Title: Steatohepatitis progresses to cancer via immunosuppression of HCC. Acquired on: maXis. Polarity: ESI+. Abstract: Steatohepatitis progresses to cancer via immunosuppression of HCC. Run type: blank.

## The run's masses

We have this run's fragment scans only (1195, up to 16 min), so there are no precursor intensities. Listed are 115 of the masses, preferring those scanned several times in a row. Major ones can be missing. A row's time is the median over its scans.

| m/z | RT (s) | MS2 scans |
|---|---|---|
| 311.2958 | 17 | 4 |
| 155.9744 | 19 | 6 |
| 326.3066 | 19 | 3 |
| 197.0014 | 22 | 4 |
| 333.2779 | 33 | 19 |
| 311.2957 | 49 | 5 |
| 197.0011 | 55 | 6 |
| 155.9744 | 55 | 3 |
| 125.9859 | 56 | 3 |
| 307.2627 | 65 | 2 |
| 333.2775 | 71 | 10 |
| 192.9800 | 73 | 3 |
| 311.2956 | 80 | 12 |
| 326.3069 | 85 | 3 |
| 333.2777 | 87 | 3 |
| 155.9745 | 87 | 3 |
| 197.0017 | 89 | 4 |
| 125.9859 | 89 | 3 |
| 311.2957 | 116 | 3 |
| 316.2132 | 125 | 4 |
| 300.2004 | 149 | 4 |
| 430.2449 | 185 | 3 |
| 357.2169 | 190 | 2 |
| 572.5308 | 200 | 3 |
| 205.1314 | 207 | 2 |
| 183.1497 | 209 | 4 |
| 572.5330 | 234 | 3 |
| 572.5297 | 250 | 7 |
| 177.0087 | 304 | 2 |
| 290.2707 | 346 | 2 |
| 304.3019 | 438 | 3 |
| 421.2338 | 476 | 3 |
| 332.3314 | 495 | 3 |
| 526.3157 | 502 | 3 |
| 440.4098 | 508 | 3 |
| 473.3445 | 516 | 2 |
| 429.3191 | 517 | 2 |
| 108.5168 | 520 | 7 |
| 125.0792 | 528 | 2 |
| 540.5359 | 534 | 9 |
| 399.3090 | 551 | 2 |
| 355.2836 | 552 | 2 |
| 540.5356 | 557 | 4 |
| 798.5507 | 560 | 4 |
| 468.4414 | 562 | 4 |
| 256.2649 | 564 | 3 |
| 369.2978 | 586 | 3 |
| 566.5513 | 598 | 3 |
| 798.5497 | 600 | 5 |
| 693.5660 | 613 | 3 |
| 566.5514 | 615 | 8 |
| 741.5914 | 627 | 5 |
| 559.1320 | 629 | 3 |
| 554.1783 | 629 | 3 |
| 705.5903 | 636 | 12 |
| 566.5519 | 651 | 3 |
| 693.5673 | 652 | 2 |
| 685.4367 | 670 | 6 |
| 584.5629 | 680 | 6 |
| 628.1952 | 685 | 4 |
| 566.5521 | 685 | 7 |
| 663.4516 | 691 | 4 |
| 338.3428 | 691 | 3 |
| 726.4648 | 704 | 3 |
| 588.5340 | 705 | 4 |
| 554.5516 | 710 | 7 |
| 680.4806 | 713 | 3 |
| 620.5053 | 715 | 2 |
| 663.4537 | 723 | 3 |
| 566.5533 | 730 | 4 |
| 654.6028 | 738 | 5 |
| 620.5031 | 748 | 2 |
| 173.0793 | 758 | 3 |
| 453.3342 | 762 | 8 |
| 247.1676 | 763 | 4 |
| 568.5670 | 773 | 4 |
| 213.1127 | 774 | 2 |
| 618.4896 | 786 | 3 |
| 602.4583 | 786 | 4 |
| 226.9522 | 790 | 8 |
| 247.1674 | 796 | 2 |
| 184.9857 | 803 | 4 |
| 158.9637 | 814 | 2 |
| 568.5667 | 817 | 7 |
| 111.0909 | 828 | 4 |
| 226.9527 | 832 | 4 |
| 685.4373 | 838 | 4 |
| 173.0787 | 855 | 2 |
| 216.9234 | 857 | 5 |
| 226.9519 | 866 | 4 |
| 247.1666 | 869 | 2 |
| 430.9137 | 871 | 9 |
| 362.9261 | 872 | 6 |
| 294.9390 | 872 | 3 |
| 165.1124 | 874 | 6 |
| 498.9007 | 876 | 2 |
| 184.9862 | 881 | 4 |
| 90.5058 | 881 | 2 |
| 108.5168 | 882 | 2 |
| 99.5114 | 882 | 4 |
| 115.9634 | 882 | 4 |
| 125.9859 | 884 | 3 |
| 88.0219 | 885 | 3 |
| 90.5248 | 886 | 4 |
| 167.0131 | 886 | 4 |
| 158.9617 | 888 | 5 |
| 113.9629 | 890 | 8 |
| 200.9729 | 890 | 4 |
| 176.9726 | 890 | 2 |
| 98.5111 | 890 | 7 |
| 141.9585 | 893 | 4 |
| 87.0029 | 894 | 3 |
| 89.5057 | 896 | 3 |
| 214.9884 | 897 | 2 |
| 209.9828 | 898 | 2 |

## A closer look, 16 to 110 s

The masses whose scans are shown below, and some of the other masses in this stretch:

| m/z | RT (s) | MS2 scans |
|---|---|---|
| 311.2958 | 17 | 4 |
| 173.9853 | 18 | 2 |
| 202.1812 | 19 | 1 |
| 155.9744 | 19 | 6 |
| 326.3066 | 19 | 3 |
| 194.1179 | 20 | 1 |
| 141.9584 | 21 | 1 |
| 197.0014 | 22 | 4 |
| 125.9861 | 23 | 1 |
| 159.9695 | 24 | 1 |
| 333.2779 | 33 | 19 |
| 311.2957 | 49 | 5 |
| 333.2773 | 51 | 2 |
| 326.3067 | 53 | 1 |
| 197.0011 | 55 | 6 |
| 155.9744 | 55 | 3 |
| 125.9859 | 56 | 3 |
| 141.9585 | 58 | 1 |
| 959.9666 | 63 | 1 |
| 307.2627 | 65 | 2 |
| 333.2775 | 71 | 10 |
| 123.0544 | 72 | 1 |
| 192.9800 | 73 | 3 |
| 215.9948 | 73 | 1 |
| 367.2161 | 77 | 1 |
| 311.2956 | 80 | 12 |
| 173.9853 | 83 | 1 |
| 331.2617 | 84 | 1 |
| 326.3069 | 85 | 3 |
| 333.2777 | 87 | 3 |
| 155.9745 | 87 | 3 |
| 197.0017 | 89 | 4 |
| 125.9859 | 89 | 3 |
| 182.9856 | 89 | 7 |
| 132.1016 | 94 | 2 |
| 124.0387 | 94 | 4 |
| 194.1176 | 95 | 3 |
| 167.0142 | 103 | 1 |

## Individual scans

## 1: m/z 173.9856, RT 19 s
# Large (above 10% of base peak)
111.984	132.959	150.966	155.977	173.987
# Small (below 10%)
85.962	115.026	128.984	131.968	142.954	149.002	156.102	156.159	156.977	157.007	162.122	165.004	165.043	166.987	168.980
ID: Likely inorganic or metal-containing ion. (p = 0.80)

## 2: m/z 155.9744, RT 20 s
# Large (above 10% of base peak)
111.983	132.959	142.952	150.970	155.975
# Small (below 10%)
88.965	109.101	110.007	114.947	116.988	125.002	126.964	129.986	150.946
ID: Likely inorganic or metal-containing ion. (p = 0.80)

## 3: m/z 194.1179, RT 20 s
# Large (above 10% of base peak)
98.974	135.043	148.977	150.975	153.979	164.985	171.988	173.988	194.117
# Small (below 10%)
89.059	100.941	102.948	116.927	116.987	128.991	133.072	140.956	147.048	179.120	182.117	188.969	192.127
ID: C11H16NO2+; most likely C11H15NO2 as [M+H]+. No structure assigned.

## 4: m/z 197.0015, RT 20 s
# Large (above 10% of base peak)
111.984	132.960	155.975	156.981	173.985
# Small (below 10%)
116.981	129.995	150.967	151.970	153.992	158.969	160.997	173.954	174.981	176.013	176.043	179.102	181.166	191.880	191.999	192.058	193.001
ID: Likely inorganic or metal-containing ion. (p = 0.80)

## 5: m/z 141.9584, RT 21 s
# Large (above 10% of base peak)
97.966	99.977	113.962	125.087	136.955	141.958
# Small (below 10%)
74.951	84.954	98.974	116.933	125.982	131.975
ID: Likely inorganic or metal-containing ion. (p = 0.80)

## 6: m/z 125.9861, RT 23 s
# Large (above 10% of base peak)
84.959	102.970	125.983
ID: Probably not a sample metabolite as such: calcium adduct ion, CaC3H4NO2+. A better scan would help confirm this. (p = 0.83)

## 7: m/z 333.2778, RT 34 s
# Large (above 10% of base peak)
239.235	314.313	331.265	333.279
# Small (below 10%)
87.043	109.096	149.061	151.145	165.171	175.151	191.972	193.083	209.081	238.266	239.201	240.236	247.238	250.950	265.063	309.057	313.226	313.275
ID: Ion formula probably C22H37O2+. A better scan would help confirm this.

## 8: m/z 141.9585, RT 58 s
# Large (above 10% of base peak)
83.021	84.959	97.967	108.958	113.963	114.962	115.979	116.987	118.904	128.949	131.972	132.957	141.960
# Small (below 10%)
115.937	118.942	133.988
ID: Likely inorganic or metal-containing ion. (p = 0.80)

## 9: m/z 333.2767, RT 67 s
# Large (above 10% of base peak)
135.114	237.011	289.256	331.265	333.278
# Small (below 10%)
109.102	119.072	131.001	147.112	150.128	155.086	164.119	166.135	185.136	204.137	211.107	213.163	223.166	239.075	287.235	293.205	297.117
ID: Ion formula probably C22H37O2+. A better scan would help confirm this.

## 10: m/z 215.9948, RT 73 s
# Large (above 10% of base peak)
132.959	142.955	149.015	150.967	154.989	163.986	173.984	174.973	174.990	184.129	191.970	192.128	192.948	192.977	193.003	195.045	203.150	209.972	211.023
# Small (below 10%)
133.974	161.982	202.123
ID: Likely inorganic or metal-containing ion. A better scan would help confirm this. (p = 0.78)

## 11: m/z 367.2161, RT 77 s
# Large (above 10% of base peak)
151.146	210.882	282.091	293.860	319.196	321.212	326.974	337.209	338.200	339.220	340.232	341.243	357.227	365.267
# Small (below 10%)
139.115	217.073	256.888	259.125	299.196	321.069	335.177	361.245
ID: Precursor loses CO to 339.220, CH2O2 to 321.212.

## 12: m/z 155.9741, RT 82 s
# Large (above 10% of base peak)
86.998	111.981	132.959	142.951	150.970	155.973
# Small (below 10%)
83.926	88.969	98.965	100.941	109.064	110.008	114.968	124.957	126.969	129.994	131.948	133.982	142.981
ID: Likely inorganic or metal-containing ion. (p = 0.80)

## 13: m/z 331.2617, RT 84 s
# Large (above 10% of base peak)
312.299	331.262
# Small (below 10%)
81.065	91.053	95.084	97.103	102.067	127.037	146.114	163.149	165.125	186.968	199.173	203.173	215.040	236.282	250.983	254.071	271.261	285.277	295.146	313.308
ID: Ion formula probably C20H36NaO2+. Another ion of the same compound would help confirm this.

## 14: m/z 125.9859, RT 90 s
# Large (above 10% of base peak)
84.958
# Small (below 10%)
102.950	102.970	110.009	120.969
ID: Ion formula probably C3H6Cl2N+. A better scan would help confirm this. Some main peaks are unassigned, so the spectrum may be mixed.

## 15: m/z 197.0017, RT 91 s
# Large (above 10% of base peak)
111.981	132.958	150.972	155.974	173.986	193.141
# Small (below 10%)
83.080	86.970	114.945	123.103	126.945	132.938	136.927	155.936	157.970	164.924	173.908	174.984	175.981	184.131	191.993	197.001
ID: Likely inorganic or metal-containing ion. (p = 0.80)

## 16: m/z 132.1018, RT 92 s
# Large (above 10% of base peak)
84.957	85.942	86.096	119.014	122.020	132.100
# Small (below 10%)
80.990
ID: C6H14NO2+; most likely C6H13NO2 as [M+H]+. No structure assigned. (p = 0.88). Class: Carboxylic acids and derivatives. A better scan would help confirm this.
Peak formulas, by exact mass:
132.100: C6H14NO2+ precursor
86.096: C5H12N+ (loss of CH2O2)
Candidates for C6H13NO2 [M+H]+, with the chance of each:
Isoleucine, CCC(C)C(N)C(=O)O (27%)
Leucine, CC(C)CC(N)C(=O)O (4%)
other (69%)

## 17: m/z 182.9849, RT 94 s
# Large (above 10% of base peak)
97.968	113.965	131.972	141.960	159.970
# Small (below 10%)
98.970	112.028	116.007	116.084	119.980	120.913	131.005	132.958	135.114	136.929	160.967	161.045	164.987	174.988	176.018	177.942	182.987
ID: Likely inorganic or metal-containing ion. (p = 0.80)

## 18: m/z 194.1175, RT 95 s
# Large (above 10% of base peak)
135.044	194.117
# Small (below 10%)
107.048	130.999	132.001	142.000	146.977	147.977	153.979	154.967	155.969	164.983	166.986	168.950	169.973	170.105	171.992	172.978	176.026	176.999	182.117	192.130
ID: Ion formula probably C11H16NO2+.

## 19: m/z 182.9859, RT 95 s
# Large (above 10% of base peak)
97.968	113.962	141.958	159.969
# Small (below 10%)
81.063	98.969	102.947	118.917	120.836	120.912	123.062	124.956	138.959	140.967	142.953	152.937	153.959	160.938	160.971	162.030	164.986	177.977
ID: Likely inorganic or metal-containing ion. (p = 0.80)

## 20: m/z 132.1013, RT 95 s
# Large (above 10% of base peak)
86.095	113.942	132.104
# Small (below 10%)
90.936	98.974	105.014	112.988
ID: Precursor loses CH2O2 to 86.095. Fragments with one fitting formula: 86.095 C5H12N+. Possible markers: 86.095 (leucine or isoleucine immonium). Candidate ion formulas, none certain: C6H14NO2+ 0.41.

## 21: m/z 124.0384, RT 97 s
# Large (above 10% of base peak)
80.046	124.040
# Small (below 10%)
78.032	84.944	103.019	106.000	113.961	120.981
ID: Ion formula probably C6H6NO2+.

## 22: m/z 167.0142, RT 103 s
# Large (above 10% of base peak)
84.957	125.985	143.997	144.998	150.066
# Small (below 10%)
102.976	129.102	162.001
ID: Probably not a sample metabolite as such: manganese adduct ion, MnC6H10NO+. (p = 0.63)

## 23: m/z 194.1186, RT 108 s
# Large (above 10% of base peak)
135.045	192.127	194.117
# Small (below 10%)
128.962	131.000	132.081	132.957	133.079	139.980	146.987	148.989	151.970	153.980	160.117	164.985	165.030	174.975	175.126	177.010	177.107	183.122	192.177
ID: Ion formula probably C11H16NO2+. A better scan would help confirm this.

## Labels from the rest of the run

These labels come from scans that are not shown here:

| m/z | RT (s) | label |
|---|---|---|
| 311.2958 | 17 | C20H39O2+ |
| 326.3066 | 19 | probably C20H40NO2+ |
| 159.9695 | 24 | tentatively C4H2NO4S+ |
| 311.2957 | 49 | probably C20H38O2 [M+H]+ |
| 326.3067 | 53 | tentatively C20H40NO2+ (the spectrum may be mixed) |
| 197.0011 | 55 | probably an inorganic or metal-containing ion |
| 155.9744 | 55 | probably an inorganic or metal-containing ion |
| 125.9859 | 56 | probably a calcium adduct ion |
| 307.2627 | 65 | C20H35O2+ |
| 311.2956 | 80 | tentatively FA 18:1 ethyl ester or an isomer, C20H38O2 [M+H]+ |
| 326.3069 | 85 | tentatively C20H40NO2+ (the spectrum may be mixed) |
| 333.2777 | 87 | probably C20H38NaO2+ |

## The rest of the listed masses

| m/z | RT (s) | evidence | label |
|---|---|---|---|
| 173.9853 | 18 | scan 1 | probably an inorganic or metal-containing ion |
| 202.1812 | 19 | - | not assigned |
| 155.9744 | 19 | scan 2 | probably an inorganic or metal-containing ion |
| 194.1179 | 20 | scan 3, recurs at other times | probably C11H15NO2 [M+H]+ (perhaps background, or a peak's tail) |
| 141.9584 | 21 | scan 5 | probably an inorganic or metal-containing ion |
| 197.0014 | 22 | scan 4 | probably an inorganic or metal-containing ion |
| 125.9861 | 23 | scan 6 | probably a calcium adduct ion |
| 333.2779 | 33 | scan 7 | tentatively C22H37O2+ |
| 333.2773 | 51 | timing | probably [M+Na]+ of the molecule that gives 311.2957 (C20H38O2) |
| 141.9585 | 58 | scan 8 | probably an inorganic or metal-containing ion |
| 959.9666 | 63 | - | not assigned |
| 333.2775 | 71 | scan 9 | tentatively C22H37O2+ |
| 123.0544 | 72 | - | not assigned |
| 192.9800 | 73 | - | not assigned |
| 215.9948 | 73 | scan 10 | probably an inorganic or metal-containing ion |
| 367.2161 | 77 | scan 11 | not assigned |
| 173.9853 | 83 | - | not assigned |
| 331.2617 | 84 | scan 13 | tentatively C20H36NaO2+ |
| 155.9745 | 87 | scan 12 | probably an inorganic or metal-containing ion |
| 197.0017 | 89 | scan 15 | probably an inorganic or metal-containing ion |
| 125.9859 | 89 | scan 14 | tentatively C3H6Cl2N+ (the spectrum may be mixed) |
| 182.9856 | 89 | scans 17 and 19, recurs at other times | probably an inorganic or metal-containing ion (perhaps background, or a peak's tail) |
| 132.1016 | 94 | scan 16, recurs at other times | probably C6H13NO2 [M+H]+ (perhaps background, or a peak's tail) |
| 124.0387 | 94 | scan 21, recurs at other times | tentatively C6H6NO2+ (perhaps background, or a peak's tail) |
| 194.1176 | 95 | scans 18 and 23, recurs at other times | tentatively C11H16NO2+ (perhaps background, or a peak's tail) |
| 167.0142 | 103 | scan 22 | probably a manganese adduct ion |

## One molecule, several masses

- At 49 s, 2 masses probably come from one molecule, C20H38O2: 311.2957 [M+H]+ and 333.2773 [M+Na]+.